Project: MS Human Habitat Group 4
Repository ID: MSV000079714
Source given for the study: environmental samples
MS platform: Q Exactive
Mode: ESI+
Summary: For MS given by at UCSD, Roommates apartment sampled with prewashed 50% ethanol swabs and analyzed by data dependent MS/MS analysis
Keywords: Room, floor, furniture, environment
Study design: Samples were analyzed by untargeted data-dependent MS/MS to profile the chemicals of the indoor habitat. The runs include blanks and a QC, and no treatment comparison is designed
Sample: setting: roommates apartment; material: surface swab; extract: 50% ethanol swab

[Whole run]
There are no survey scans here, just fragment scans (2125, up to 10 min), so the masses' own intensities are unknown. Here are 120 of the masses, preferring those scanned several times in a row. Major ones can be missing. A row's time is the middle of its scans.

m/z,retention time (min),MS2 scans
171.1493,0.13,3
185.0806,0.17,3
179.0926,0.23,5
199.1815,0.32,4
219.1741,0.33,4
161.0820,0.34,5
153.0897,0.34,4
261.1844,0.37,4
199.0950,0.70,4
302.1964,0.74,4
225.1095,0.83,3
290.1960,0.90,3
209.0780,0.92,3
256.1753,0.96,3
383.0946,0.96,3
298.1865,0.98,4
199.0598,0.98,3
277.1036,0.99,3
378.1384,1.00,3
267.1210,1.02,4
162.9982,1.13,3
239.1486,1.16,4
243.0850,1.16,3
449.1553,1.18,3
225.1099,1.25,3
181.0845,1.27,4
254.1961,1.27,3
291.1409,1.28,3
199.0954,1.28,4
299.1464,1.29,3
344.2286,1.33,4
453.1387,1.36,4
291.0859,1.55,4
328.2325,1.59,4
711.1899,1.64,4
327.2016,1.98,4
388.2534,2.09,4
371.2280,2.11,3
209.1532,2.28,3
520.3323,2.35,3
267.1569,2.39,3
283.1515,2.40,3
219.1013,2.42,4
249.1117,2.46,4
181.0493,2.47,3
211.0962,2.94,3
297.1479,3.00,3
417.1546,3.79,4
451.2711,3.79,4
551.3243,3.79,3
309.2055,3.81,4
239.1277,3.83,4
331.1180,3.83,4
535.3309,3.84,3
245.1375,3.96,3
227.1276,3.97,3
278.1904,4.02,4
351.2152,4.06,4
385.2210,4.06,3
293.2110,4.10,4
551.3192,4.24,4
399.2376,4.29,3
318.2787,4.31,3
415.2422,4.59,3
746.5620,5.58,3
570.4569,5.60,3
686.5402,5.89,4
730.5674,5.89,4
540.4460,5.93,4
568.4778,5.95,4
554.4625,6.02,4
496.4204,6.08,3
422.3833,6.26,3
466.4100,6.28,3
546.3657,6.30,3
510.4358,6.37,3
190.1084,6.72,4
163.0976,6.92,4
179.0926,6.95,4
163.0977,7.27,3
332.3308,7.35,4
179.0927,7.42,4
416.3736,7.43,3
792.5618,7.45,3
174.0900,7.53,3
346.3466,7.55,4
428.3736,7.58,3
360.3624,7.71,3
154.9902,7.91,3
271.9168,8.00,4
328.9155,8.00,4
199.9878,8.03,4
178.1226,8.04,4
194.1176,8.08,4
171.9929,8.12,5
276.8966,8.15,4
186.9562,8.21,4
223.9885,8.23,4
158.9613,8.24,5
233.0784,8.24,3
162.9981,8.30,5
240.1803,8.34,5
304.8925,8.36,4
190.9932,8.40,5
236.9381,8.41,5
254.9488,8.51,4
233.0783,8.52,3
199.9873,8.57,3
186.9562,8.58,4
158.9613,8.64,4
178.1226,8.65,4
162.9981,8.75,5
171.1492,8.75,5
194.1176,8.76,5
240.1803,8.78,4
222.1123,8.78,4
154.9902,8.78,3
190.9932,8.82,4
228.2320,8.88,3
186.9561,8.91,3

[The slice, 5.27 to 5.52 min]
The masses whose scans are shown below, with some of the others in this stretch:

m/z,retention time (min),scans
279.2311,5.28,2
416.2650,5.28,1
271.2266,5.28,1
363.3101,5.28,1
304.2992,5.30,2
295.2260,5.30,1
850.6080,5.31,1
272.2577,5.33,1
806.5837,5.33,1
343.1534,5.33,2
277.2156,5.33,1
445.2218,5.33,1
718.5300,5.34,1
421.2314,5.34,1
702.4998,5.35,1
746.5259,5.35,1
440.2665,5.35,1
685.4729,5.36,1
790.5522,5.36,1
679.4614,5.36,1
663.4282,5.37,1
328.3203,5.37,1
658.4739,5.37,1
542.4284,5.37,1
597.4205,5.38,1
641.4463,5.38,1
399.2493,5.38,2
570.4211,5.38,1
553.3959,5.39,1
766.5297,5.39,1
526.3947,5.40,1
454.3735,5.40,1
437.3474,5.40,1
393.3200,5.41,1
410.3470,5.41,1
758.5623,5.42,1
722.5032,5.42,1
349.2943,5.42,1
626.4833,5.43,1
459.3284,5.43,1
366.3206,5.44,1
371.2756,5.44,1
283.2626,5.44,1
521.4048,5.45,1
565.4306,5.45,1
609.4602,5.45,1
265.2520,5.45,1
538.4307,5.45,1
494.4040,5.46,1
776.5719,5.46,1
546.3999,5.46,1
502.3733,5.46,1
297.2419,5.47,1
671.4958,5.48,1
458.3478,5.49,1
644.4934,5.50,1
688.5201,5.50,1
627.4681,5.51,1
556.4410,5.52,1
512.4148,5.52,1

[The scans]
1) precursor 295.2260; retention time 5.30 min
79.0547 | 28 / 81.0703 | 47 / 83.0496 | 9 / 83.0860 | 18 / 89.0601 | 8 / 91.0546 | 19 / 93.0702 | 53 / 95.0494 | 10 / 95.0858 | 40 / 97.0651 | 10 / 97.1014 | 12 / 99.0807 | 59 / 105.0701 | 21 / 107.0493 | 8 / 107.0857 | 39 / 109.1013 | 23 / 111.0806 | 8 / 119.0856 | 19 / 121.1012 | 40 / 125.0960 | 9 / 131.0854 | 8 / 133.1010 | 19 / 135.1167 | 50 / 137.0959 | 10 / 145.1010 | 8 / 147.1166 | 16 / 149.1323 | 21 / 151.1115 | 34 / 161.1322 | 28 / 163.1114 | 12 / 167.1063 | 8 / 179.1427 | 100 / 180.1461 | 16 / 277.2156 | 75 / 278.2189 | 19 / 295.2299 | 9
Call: C18H30O3, seen as [M+H]+: FA 18:3;O.
Fragment ions: 79.0547: C6H7+; 81.0703: C6H9+; 83.0860: C6H11+; 91.0546: C7H7+; 93.0702: C7H9+; 95.0858: C7H11+; 97.0651: C6H9O+; 97.1014: C7H13+; 99.0807: C6H11O+; 105.0701: C8H9+; 107.0857: C8H11+; 109.1013: C8H13+; 111.0806: C7H11O+; 119.0856: C9H11+; 121.1012: C9H13+; 131.0854: C10H11+; 135.1167: C10H15+; 137.0959: C9H13O+; 145.1010: C11H13+; 147.1166: C11H15+; 149.1323: C11H17+; 151.1115: C10H15O+; 161.1322: C12H17+; 163.1114: C11H15O+; 179.1427: C12H19O+; 277.2156: C18H29O2+; 295.2299: C18H31O3+ (precursor)

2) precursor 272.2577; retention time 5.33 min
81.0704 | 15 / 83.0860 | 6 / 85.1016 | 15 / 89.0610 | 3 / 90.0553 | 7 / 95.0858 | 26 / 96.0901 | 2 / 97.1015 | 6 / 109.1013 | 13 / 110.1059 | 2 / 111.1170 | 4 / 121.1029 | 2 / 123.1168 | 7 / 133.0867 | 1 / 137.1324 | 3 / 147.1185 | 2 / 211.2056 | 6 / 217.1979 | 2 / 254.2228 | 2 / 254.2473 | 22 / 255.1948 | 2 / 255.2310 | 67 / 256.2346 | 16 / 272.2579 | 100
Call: Formula C16H33NO2, ion [M+H]+. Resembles Myristoyl Ethanolamide (CCCCCCCCCCCCCC(=O)NCCO) but not peak for peak; possibly an isomer. Shorthand NAE 14:0. Chain, branch and double-bond positions are not determined.
Fragment ions: 81.0704: C6H9+; 83.0860: C6H11+; 85.1016: C6H13+; 95.0858: C7H11+; 97.1015: C7H13+; 109.1013: C8H13+; 111.1170: C8H15+; 123.1168: C9H15+; 211.2056: C14H27O+; 254.2473: C16H32NO+; 255.2310: C16H31O2+; 272.2579: C16H34NO2+ (precursor)

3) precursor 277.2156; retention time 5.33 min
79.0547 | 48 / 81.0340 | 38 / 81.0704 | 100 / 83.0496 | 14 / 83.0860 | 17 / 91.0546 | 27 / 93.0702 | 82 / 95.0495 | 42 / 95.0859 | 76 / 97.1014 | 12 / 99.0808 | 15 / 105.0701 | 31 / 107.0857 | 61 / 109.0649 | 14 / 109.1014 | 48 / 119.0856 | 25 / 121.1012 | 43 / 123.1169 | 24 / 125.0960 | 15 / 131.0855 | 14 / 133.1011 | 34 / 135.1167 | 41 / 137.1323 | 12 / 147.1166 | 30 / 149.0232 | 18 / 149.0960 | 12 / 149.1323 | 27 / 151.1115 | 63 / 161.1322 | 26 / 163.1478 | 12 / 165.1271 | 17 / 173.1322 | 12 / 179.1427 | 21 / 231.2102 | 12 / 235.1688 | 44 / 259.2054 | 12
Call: Comes out with scan 1, and together they fit one molecule, C18H30O3, as [M+H]+ there and [M+H-H2O]+ here. From this scan alone: Level 3: C18H28O2 | [M+H]+ | FA 18:4 or isomer. Double-bond position and branching are not determined.
Fragment ions: 79.0547: C6H7+; 81.0340: C5H5O+; 81.0704: C6H9+; 83.0496: C5H7O+; 83.0860: C6H11+; 91.0546: C7H7+; 93.0702: C7H9+; 95.0495: C6H7O+; 95.0859: C7H11+; 97.1014: C7H13+; 105.0701: C8H9+; 107.0857: C8H11+; 109.0649: C7H9O+; 109.1014: C8H13+; 119.0856: C9H11+; 121.1012: C9H13+; 123.1169: C9H15+; 125.0960: C8H13O+; 131.0855: C10H11+; 135.1167: C10H15+; 147.1166: C11H15+; 149.1323: C11H17+; 151.1115: C10H15O+; 161.1322: C12H17+; 163.1478: C12H19+; 165.1271: C11H17O+; 259.2054: C18H27O+

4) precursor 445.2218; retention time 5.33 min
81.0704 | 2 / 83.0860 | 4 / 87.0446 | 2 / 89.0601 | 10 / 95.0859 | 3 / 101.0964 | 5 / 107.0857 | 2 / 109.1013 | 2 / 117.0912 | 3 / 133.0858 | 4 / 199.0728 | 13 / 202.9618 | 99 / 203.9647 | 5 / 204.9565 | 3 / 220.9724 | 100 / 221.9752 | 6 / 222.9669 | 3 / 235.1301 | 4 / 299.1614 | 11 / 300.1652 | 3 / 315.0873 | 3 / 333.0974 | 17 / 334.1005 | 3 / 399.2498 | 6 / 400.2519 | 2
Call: Likely Docusate, CCCCC(CC)COC(=O)CC(C(=O)OCC(CC)CCCC)S(=O)(=O)O (C20H38O7S, [M+Na]+). (p = 0.71). Likely class: Fatty Acyls.
Structure candidates for C20H38O7S [M+Na]+, most likely first: Docusate, CCCCC(CC)COC(=O)CC(C(=O)OCC(CC)CCCC)S(=O)(=O)O (71%); 1,4-dioctoxy-1,4-dioxobutane-2-sulfonic acid, CCCCCCCCOC(=O)CC(C(=O)OCCCCCCCC)S(=O)(=O)O (6%); none of these (23%)
Fragment ions: 89.0601: C4H9O2+; 101.0964: C6H13O+; 202.9618: C4H4NaO6S+; 220.9724: C4H6NaO7S+; 235.1301: C12H20NaO3+; 333.0974: C12H22NaO7S+

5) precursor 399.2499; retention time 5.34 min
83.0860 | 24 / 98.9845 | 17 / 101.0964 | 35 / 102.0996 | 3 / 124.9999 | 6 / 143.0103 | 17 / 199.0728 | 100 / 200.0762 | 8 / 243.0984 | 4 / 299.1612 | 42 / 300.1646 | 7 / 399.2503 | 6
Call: Putatively Tri(butoxyethyl)phosphate (C18H39O7P, [M+H]+): CCCCOCCOP(=O)(OCCOCCCC)OCCOCCCC. Compound class: Organic phosphoric acids and derivatives.
Fragment ions: 83.0860: C6H11+; 98.9845: H4O4P+; 101.0964: C6H13O+ (piece *CCOCCCC); 124.9999: C2H6O4P+; 143.0103: C2H8O5P+; 199.0728: C6H16O5P+; 243.0984: C8H20O6P+; 299.1612: C12H28O6P+ (piece *OP(=O)(OCCOCCCC)OCCOCCCC); 399.2503: C18H40O7P+ (precursor)

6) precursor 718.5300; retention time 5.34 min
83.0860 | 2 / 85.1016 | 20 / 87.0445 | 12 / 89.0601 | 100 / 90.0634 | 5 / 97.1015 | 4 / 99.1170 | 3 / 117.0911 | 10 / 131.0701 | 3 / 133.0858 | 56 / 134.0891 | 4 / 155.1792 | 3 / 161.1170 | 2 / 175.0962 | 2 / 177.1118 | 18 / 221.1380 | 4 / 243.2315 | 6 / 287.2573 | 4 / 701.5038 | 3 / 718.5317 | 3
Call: Likely formula C35H72O13 ([M+NH4]+, ion C35H76NO13+). (p = 0.97).
Structure candidates for C35H72O13 [M+NH4]+, most likely first: CCCCCCCCCCCOCCOCCOCCOCCOCCOCCOCCOCCOCCOCCOCCOCCO (48%); none of these (52%)
Fragment ions: 85.1016: C6H13+; 87.0445: C4H7O2+; 89.0601: C4H9O2+; 117.0911: C6H13O2+; 177.1118: C8H17O4+; 221.1380: C10H21O5+; 243.2315: C15H31O2+; 718.5317: C35H76NO13+ (precursor)

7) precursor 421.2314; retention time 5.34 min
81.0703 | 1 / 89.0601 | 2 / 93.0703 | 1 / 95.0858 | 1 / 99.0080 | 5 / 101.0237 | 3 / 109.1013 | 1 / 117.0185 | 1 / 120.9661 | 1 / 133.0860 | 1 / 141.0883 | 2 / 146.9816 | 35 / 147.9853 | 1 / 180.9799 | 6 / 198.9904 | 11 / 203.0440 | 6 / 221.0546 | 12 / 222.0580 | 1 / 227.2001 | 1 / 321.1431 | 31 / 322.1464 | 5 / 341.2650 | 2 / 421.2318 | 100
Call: Appears at about the same time as scan 5, and together they fit one molecule, C18H39O7P, as [M+H]+ there and [M+Na]+ here. [M+Na]+ of C18H39O7P. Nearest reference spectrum Tri(butoxyethyl)phosphate, CCCCOCCOP(=O)(OCCOCCCC)OCCOCCCC; the fit is partial, so an isomer is as likely. Belongs to Organic acids and derivatives > Organic phosphoric acids and derivatives.
Fragment ions: 141.0883: C6H14NaO2+; 146.9816: C2H5NaO4P+; 203.0440: C6H13NaO4P+; 221.0546: C6H15NaO5P+; 321.1431: C12H27NaO6P+; 421.2318: C18H39NaO7P+ (precursor)

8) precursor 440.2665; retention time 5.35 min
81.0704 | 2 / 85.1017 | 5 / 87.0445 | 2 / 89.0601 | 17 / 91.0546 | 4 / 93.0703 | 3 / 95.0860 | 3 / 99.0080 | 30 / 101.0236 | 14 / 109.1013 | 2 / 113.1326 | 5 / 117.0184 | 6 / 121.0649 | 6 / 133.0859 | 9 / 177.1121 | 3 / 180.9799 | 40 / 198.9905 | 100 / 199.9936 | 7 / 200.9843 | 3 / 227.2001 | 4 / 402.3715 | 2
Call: Elutes with scan 4, and together they fit one molecule, C20H38O7S, as [M+Na]+ there and [M+NH4]+ here. So this ion is probably C20H42NO7S+.
Structure candidates for C20H38O7S [M+NH4]+, most likely first: Docusate, CCCCC(CC)COC(=O)CC(C(=O)OCC(CC)CCCC)S(=O)(=O)O (7%); 4-(5,8-diethyldodecan-6-yloxy)-4-oxo-3-sulfobutanoic acid, CCCCC(CC)CC(OC(=O)C(CC(=O)O)S(=O)(=O)O)C(CC)CCCC (3%); CCCCCC(C)(C)OC(=O)CC(C(=O)OC(C)(C)CCCCC)S(=O)(=O)O (3%); none of these (87%)
Fragment ions: 85.1017: C6H13+; 89.0601: C4H9O2+; 91.0546: C7H7+; 99.0080: C4H3O3+; 101.0236: C4H5O3+; 113.1326: C8H17+; 117.0184: C4H5O4+; 121.0649: C8H9O+; 180.9799: C4H5O6S+; 198.9905: C4H7O7S+; 227.2001: C14H27O2+

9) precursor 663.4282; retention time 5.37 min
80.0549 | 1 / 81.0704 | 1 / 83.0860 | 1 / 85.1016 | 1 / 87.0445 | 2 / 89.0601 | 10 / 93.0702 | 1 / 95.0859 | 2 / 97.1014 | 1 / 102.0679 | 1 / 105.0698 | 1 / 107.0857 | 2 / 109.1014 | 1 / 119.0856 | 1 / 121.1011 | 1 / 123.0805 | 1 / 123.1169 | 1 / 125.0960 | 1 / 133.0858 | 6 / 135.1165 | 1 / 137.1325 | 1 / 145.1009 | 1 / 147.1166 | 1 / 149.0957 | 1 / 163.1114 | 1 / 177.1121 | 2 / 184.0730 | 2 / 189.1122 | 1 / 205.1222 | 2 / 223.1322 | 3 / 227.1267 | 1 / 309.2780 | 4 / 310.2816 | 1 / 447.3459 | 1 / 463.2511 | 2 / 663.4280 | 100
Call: [M+Na]+ of C32H64O12; probably CCCCCCCCCCCC(=O)OCCOCCOCCOCCOCCOCCOCCOCCOCCOCCO or a near isomer. (p = 0.73). Likely class: Fatty Acyls. Another ion of the same compound would help confirm this.
Fragment ions: 81.0704: C6H9+; 83.0860: C6H11+; 85.1016: C6H13+; 87.0445: C4H7O2+; 89.0601: C4H9O2+; 93.0702: C7H9+; 95.0859: C7H11+; 97.1014: C7H13+; 105.0698: C8H9+; 107.0857: C8H11+; 109.1014: C8H13+; 119.0856: C9H11+; 121.1011: C9H13+; 123.0805: C8H11O+; 123.1169: C9H15+; 125.0960: C8H13O+; 135.1165: C10H15+; 137.1325: C10H17+; 145.1009: C11H13+; 147.1166: C11H15+; 149.0957: C10H13O+; 163.1114: C11H15O+; 177.1121: C8H17O4+; 189.1122: C9H17O4+; 205.1222: C13H17O2+; 223.1322: C13H19O3+; 227.1267: C10H20NaO4+; 463.2511: C20H40NaO10+; 663.4280: C32H64NaO12+ (precursor)

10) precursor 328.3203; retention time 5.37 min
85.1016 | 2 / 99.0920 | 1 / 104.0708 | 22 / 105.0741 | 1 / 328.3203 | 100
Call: Ion formula C20H42NO2+; adduct and structure open. (p = 0.99).
Structure candidates for C20H41NO2 [M+H]+, most likely first: carboxymethyl-hexadecyl-dimethylazanium, CCCCCCCCCCCCCCCC[N+](C)(C)CC(=O)[O-] (43%); none of these (57%)
Fragment ions: 85.1016: C6H13+; 104.0708: C4H10NO2+; 328.3203: C20H42NO2+ (precursor)

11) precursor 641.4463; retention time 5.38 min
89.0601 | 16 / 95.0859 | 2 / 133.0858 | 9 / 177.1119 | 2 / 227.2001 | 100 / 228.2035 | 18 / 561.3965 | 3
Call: Comes out with scan 9, and the two masses fit one molecule, C32H64O12, as [M+Na]+ there and [M+H]+ here. [M+H]+ of C32H64O12; probably CCCCCCCCCCCC(=O)OCCOCCOCCOCCOCCOCCOCCOCCOCCOCCO or a near isomer. (p = 0.78). Likely class: Fatty Acyls.
Fragment ions: 89.0601: C4H9O2+; 227.2001: C14H27O2+

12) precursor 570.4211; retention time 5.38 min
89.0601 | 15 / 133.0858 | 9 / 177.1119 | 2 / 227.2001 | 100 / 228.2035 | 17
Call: [M+NH4]+ of C28H56O10; probably CCCCCCCCCCCC(=O)OCCOCCOCCOCCOCCOCCOCCOCCO or a near isomer. (p = 0.76). Likely class: Fatty Acyls.
Fragment ions: 89.0601: C4H9O2+; 227.2001: C14H27O2+

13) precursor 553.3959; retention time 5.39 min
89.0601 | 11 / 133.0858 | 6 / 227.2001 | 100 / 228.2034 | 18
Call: Appears at about the same time as scan 12, and the two masses fit one molecule, C28H56O10, as [M+NH4]+ there and [M+H]+ here. That would make the ion C28H57O10+.
Fragment ions: 89.0601: C4H9O2+; 227.2001: C14H27O2+

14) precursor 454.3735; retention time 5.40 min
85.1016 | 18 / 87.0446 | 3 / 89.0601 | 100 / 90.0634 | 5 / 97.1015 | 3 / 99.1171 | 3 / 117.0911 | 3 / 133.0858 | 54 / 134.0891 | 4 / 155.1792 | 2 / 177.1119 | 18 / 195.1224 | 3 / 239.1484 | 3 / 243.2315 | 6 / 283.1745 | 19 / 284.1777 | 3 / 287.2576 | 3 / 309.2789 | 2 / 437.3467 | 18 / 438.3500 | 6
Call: Likely formula C23H48O7 ([M+NH4]+, ion C23H52NO7+). (p = 0.94). Likely class: Organooxygen compounds.
Structure candidates for C23H48O7 [M+NH4]+, most likely first: CCCCCCCCCCCOCCOCCOCCOCCOCCOCCO (13%); CCCCCCCCCC(C)OCCOCCOCCOCCOCCOCCO (in silico) (11%); CCCCCCC(CCCC)OCCOCCOCCOCCOCCOCCO (3%); CCCCCCCCC(CC)OCCOCCOCCOCCOCCOCCO (in silico) (3%); none of these (70%)
Fragment ions: 85.1016: C6H13+; 89.0601: C4H9O2+; 177.1119: C8H17O4+; 243.2315: C15H31O2+; 283.1745: C12H27O7+; 437.3467: C23H49O7+

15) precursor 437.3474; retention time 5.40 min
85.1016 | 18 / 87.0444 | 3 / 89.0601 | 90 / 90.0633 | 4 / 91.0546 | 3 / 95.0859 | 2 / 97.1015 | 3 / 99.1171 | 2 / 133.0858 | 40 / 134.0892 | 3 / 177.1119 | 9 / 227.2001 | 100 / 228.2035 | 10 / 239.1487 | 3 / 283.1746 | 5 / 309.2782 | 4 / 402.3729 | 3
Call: Elutes with scan 14, and together they fit one molecule, C23H48O7, as [M+NH4]+ there and [M+H]+ here. So this ion is probably C23H49O7+.
Structure candidates for C23H48O7 [M+H]+, most likely first: CCCCCCCCCCCOCCOCCOCCOCCOCCOCCO (47%); none of these (53%)
Fragment ions: 85.1016: C6H13+; 89.0601: C4H9O2+; 177.1119: C8H17O4+; 227.2001: C14H27O2+; 283.1746: C12H27O7+; 309.2782: C20H37O2+

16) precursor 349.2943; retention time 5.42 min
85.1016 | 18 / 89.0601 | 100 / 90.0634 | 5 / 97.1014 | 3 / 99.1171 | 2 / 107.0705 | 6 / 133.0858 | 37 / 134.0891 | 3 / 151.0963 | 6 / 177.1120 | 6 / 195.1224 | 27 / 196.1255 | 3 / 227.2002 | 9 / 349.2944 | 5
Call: Likely formula C19H40O5 ([M+H]+, ion C19H41O5+). (p = 0.99). Likely class: Organooxygen compounds.
Structure candidates for C19H40O5 [M+H]+, most likely first: 2-[2-[2-(2-undecoxyethoxy)ethoxy]ethoxy]ethanol, CCCCCCCCCCCOCCOCCOCCOCCO (43%); 2-[2-[2-[2-(3-methyldecoxy)ethoxy]ethoxy]ethoxy]ethanol, CCCCCCCC(C)CCOCCOCCOCCOCCO (6%); 2-[2-[2-[2-(2-methyldecoxy)ethoxy]ethoxy]ethoxy]ethanol, CCCCCCCCC(C)COCCOCCOCCOCCO (5%); 2-[2-[2-[2-(9-methyldecoxy)ethoxy]ethoxy]ethoxy]ethanol, CC(C)CCCCCCCCOCCOCCOCCOCCO (4%); 2-[2-[2-[2-(4-methyldecoxy)ethoxy]ethoxy]ethoxy]ethanol, CCCCCCC(C)CCCOCCOCCOCCOCCO (3%); none of these (39%)
Fragment ions: 85.1016: C6H13+; 107.0705: C4H11O3+; 151.0963: C6H15O4+; 195.1224: C8H19O5+; 349.2944: C19H41O5+ (precursor)

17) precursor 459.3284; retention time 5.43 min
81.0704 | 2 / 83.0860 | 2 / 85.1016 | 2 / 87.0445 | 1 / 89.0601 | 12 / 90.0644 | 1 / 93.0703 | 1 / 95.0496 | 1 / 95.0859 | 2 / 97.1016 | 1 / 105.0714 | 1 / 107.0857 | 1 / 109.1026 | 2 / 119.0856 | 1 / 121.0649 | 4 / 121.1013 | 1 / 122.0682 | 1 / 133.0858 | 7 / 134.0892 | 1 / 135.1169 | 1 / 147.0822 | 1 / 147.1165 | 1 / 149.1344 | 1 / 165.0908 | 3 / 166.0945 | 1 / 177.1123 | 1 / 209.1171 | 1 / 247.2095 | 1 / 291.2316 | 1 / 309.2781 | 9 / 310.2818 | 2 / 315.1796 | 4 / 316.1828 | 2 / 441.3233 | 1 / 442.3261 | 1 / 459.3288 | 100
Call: Comes out with scan 14, and the two masses fit one molecule, C23H48O7, as [M+NH4]+ there and [M+Na]+ here. Without that clue: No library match. No formula scored well. Fragments with one fitting formula: 147.1165 C11H15+, 135.1169 C10H15+, 121.1013 C9H13+, 121.0649 C8H9O+, 119.0856 C9H11+, 107.0857 C8H11+, 97.1016 C7H13+, 95.0859 C7H11+, 95.0496 C6H7O+, 93.0703 C7H9+, 89.0601 C4H9O2+, 87.0445 C4H7O2+, 85.1016 C6H13+, 83.0860 C6H11+, 81.0704 C6H9+. Commonly read as 89.0601 (polyethylene glycol unit), though other structures fit.

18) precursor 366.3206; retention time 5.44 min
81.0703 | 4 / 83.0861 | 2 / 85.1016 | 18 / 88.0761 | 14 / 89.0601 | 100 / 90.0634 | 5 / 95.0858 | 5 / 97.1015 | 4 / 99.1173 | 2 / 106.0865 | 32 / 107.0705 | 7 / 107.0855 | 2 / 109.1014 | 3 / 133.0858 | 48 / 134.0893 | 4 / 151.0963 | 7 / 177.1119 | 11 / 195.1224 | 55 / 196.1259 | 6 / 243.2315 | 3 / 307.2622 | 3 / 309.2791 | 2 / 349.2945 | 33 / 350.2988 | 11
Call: Elutes with scan 16, and together they fit one molecule, C19H40O5, as [M+H]+ there and [M+NH4]+ here. So this ion is probably C19H44NO5+.
Fragment ions: 85.1016: C6H13+; 95.0858: C7H11+; 107.0705: C4H11O3+; 151.0963: C6H15O4+; 195.1224: C8H19O5+; 349.2945: C19H41O5+

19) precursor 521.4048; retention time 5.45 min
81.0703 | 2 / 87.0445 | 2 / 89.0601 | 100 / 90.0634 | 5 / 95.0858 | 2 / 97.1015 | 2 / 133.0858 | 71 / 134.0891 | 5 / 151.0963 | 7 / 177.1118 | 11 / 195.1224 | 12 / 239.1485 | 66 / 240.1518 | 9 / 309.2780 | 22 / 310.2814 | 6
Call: Ion formula C28H57O8+; adduct and structure open. Another ion of the same compound would help confirm this. (p = 0.94).
Fragment ions: 151.0963: C6H15O4+; 195.1224: C8H19O5+; 239.1485: C10H23O6+

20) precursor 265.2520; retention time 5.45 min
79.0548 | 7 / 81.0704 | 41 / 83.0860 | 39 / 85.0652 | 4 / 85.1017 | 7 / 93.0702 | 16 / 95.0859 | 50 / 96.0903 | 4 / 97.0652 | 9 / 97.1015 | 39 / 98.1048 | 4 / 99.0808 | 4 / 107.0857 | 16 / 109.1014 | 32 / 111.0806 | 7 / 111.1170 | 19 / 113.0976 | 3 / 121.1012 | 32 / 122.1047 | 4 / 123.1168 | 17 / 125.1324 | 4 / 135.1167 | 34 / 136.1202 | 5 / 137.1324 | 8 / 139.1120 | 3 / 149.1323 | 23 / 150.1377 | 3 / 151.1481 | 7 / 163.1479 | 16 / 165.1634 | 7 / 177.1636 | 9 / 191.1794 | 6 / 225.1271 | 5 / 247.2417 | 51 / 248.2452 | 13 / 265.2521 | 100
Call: Ion formula C18H33O+; adduct and structure open. (p = 1.00). Likely class: Fatty Acyls.
Fragment ions: 79.0548: C6H7+; 81.0704: C6H9+; 83.0860: C6H11+; 85.0652: C5H9O+; 85.1017: C6H13+; 93.0702: C7H9+; 95.0859: C7H11+; 97.0652: C6H9O+; 97.1015: C7H13+; 99.0808: C6H11O+; 107.0857: C8H11+; 109.1014: C8H13+; 111.0806: C7H11O+; 111.1170: C8H15+; 121.1012: C9H13+; 123.1168: C9H15+; 125.1324: C9H17+; 135.1167: C10H15+; 137.1324: C10H17+; 139.1120: C9H15O+; 149.1323: C11H17+; 151.1481: C11H19+; 163.1479: C12H19+; 165.1634: C12H21+; 177.1636: C13H21+; 191.1794: C14H23+; 247.2417: C18H31+; 265.2521: C18H33O+ (precursor)

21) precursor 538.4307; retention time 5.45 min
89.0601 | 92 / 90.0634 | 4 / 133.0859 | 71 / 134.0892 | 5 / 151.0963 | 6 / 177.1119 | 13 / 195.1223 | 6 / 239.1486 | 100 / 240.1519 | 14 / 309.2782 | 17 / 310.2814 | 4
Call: Likely formula C28H56O8 ([M+NH4]+, ion C28H60NO8+). (p = 0.98).
Fragment ions: 151.0963: C6H15O4+; 195.1223: C8H19O5+; 239.1486: C10H23O6+

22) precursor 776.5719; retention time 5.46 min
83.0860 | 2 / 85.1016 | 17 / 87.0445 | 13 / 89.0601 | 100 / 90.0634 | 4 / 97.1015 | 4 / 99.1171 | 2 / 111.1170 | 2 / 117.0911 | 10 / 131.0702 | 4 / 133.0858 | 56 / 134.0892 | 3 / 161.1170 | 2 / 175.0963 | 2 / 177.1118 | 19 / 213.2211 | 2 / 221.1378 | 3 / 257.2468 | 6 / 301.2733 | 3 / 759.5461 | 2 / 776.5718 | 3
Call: Likely formula C38H78O14 ([M+NH4]+, ion C38H82NO14+). (p = 0.91). Likely class: Organooxygen compounds.
Fragment ions: 85.1016: C6H13+; 87.0445: C4H7O2+; 89.0601: C4H9O2+; 97.1015: C7H13+; 117.0911: C6H13O2+; 177.1118: C8H17O4+; 257.2468: C16H33O2+; 776.5718: C38H82NO14+ (precursor)

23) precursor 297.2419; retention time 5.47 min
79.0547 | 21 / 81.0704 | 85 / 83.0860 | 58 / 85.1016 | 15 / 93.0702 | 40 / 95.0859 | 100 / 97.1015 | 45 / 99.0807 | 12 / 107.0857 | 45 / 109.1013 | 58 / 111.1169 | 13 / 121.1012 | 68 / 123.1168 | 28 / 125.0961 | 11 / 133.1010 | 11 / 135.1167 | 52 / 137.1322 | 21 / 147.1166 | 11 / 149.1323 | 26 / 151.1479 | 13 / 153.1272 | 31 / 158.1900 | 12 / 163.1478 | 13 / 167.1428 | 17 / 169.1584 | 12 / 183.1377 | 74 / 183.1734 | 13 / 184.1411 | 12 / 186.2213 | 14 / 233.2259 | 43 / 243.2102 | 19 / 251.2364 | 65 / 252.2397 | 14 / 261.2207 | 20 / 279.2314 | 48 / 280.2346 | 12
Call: Ion formula C18H33O3+; adduct and structure open. (p = 1.00).
Fragment ions: 79.0547: C6H7+; 81.0704: C6H9+; 83.0860: C6H11+; 85.1016: C6H13+; 93.0702: C7H9+; 95.0859: C7H11+; 97.1015: C7H13+; 99.0807: C6H11O+; 107.0857: C8H11+; 109.1013: C8H13+; 111.1169: C8H15+; 121.1012: C9H13+; 123.1168: C9H15+; 125.0961: C8H13O+; 135.1167: C10H15+; 137.1322: C10H17+; 147.1166: C11H15+; 149.1323: C11H17+; 151.1479: C11H19+; 153.1272: C10H17O+; 163.1478: C12H19+; 167.1428: C11H19O+; 169.1584: C11H21O+; 183.1377: C11H19O2+; 233.2259: C17H29+; 243.2102: C18H27+; 251.2364: C17H31O+; 261.2207: C18H29O+; 279.2314: C18H31O2+

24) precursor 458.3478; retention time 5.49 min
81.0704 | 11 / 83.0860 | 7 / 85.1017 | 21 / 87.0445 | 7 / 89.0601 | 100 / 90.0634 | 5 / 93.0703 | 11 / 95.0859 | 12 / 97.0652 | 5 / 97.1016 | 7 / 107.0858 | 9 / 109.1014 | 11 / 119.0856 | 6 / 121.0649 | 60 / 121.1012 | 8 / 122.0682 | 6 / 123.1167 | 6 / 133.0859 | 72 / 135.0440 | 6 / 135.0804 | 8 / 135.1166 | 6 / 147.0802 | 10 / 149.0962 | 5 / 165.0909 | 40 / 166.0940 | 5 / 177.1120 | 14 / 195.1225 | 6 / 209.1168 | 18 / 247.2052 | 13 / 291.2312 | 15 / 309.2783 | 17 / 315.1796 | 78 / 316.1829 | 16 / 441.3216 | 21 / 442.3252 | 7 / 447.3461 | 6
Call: Ion formula C25H48NO6+; adduct and structure open. (p = 1.00).
Fragment ions: 81.0704: C6H9+; 83.0860: C6H11+; 85.1017: C6H13+; 87.0445: C4H7O2+; 93.0703: C7H9+; 95.0859: C7H11+; 97.0652: C6H9O+; 97.1016: C7H13+; 107.0858: C8H11+; 109.1014: C8H13+; 119.0856: C9H11+; 121.0649: C8H9O+; 121.1012: C9H13+; 123.1167: C9H15+; 135.0440: C8H7O2+; 135.0804: C9H11O+; 135.1166: C10H15+; 147.0802: C10H11O+; 149.0962: C10H13O+; 165.0909: C10H13O2+; 195.1225: C8H19O5+; 209.1168: C12H17O3+; 247.2052: C17H27O+; 309.2783: C20H37O2+; 315.1796: C16H27O6+; 441.3216: C25H45O6+

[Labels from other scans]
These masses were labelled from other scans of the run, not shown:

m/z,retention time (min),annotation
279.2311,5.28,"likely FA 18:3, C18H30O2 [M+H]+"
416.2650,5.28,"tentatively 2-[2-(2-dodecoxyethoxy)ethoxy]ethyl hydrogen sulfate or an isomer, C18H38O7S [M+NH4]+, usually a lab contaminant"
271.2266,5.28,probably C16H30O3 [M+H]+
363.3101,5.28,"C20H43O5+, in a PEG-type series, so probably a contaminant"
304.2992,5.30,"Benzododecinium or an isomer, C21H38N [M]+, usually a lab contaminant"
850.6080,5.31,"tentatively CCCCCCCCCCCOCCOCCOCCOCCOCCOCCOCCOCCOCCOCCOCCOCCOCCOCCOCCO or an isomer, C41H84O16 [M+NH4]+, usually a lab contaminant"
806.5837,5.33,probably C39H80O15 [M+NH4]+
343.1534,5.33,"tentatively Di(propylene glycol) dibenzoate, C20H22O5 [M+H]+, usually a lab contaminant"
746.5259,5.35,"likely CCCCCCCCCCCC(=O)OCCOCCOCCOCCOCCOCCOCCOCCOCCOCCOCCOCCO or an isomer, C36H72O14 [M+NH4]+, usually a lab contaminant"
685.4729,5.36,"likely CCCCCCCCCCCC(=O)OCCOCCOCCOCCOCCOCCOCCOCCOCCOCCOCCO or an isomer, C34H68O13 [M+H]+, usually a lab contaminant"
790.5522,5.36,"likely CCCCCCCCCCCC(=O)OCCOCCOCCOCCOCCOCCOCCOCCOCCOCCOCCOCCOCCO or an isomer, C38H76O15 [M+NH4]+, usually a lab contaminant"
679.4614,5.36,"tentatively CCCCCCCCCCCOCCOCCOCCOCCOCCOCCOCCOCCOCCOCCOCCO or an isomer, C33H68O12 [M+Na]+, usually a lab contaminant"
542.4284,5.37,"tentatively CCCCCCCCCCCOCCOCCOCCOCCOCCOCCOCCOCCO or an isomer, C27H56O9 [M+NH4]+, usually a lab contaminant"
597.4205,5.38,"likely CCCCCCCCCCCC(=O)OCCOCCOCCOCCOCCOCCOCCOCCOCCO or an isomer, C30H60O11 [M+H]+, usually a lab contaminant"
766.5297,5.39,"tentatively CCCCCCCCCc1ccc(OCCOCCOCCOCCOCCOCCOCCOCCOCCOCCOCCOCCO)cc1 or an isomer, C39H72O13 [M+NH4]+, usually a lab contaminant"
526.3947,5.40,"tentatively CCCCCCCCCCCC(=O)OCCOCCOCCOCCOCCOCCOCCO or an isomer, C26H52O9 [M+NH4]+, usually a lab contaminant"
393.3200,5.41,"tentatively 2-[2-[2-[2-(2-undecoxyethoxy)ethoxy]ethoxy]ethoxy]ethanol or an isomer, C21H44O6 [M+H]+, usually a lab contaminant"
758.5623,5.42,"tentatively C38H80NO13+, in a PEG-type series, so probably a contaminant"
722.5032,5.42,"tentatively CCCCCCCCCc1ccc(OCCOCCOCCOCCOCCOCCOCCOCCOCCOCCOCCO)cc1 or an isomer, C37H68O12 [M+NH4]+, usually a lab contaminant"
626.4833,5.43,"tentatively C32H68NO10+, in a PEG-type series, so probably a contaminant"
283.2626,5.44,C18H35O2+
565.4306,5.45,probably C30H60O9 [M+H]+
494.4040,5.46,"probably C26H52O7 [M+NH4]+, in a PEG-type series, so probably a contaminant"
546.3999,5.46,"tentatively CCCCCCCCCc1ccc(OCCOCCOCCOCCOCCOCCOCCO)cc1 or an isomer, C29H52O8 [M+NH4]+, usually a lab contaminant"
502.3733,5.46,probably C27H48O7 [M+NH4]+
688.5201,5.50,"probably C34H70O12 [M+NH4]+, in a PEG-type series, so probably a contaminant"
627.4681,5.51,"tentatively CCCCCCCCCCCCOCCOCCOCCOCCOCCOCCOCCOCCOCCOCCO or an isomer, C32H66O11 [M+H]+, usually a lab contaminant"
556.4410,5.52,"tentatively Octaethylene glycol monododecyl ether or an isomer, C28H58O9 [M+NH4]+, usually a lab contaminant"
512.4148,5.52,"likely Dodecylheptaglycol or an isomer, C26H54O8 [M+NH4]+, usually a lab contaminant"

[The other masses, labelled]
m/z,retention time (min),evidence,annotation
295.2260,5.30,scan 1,"putatively FA 18:3;O, C18H30O3 [M+H]+"
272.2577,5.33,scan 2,"tentatively Myristoyl Ethanolamide or an isomer, C16H33NO2 [M+H]+"
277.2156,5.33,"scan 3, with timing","tentatively FA 18:4 or an isomer, C18H28O2 [M+H]+, though it may just be [M+H-H2O]+ of the molecule that gives 295.2260 (putatively FA 18:3;O)"
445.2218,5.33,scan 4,"likely Docusate, C20H38O7S [M+Na]+, usually a lab contaminant"
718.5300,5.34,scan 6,probably C35H72O13 [M+NH4]+
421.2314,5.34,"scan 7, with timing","probably [M+Na]+ of the molecule that gives 399.2493 (putatively Tri(butoxyethyl)phosphate), usually a lab contaminant"
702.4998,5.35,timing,"probably [M+NH4]+ of the molecule that gives 685.4729 (C34H68O13), usually a lab contaminant"
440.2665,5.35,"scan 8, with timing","probably [M+NH4]+ of the molecule that gives 445.2218 (likely Docusate), usually a lab contaminant"
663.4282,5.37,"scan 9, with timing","probably [M+Na]+ of the molecule that gives 641.4463 (C32H64O12), usually a lab contaminant"
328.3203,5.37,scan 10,C20H42NO2+
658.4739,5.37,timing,"probably [M+NH4]+ of the molecule that gives 641.4463 (C32H64O12), usually a lab contaminant"
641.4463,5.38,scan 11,"likely CCCCCCCCCCCC(=O)OCCOCCOCCOCCOCCOCCOCCOCCOCCOCCO or an isomer, C32H64O12 [M+H]+, usually a lab contaminant"
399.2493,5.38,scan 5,"putatively Tri(butoxyethyl)phosphate, C18H39O7P [M+H]+, usually a lab contaminant"
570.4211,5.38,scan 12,"likely CCCCCCCCCCCC(=O)OCCOCCOCCOCCOCCOCCOCCOCCO or an isomer, C28H56O10 [M+NH4]+, usually a lab contaminant"
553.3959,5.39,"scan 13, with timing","probably [M+H]+ of the molecule that gives 570.4211 (likely CCCCCCCCCCCC(=O)OCCOCCOCCOCCOCCOCCOCCOCCO or an isomer), usually a lab contaminant"
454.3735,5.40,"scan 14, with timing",probably [M+NH4]+ of the molecule that gives 437.3474 (C23H48O7)
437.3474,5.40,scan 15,probably C23H48O7 [M+H]+
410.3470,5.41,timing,"probably [M+NH4]+ of the molecule that gives 393.3200 (C21H44O6), usually a lab contaminant"
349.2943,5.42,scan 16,probably C19H40O5 [M+H]+
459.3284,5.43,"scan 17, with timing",probably [M+Na]+ of the molecule that gives 437.3474 (C23H48O7)
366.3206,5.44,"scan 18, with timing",probably [M+NH4]+ of the molecule that gives 349.2943 (C19H40O5)
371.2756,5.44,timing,probably [M+Na]+ of the molecule that gives 349.2943 (C19H40O5)
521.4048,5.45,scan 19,probably C28H57O8+
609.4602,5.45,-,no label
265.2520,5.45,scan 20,C18H33O+
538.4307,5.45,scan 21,"probably C28H56O8 [M+NH4]+, in a PEG-type series, so probably a contaminant"
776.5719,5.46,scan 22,"probably C38H78O14 [M+NH4]+, in a PEG-type series, so probably a contaminant"
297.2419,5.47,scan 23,C18H33O3+
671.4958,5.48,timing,"probably [M+H]+ of the molecule that gives 688.5201 (C34H70O12), in a PEG-type series, so probably a contaminant"
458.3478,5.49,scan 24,C25H48NO6+
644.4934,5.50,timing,"probably [M+NH4]+ of the molecule that gives 627.4681 (tentatively CCCCCCCCCCCCOCCOCCOCCOCCOCCOCCOCCOCCOCCOCCO or an isomer), usually a lab contaminant"

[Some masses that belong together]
- At 5.33 min, 2 masses probably come from one molecule, likely Docusate (C20H38O7S), usually a lab contaminant: 445.2218 [M+Na]+ and 440.2665 [M+NH4]+.
- At 5.36 min, 2 masses probably come from one molecule, likely CCCCCCCCCCCC(=O)OCCOCCOCCOCCOCCOCCOCCOCCOCCOCCOCCO or an isomer (C34H68O13), usually a lab contaminant: 685.4729 [M+H]+ and 702.4998 [M+NH4]+.
- At 5.38 min, 3 masses probably come from one molecule, likely CCCCCCCCCCCC(=O)OCCOCCOCCOCCOCCOCCOCCOCCOCCOCCO or an isomer (C32H64O12), usually a lab contaminant: 641.4463 [M+H]+, 663.4282 [M+Na]+ and 658.4739 [M+NH4]+.
- At 5.38 min, 2 masses probably come from one molecule, putatively Tri(butoxyethyl)phosphate (C18H39O7P), usually a lab contaminant: 399.2493 [M+H]+ and 421.2314 [M+Na]+.
- At 5.38 min, 2 masses probably come from one molecule, likely CCCCCCCCCCCC(=O)OCCOCCOCCOCCOCCOCCOCCOCCO or an isomer (C28H56O10), usually a lab contaminant: 570.4211 [M+NH4]+ and 553.3959 [M+H]+.
- At 5.40 min, 3 masses probably come from one molecule, C23H48O7: 437.3474 [M+H]+, 459.3284 [M+Na]+ and 454.3735 [M+NH4]+.
- At 5.41 min, 2 masses probably come from one molecule, tentatively 2-[2-[2-[2-(2-undecoxyethoxy)ethoxy]ethoxy]ethoxy]ethanol or an isomer (C21H44O6), usually a lab contaminant: 393.3200 [M+H]+ and 410.3470 [M+NH4]+.
- At 5.42 min, 3 masses probably come from one molecule, C19H40O5: 349.2943 [M+H]+, 371.2756 [M+Na]+ and 366.3206 [M+NH4]+.
- At 5.50 min, 2 masses probably come from one molecule, C34H70O12, in a PEG-type series, so probably a contaminant: 688.5201 [M+NH4]+ and 671.4958 [M+H]+.
- At 5.51 min, 2 masses probably come from one molecule, tentatively CCCCCCCCCCCCOCCOCCOCCOCCOCCOCCOCCOCCOCCOCCO or an isomer (C32H66O11), usually a lab contaminant: 627.4681 [M+H]+ and 644.4934 [M+NH4]+.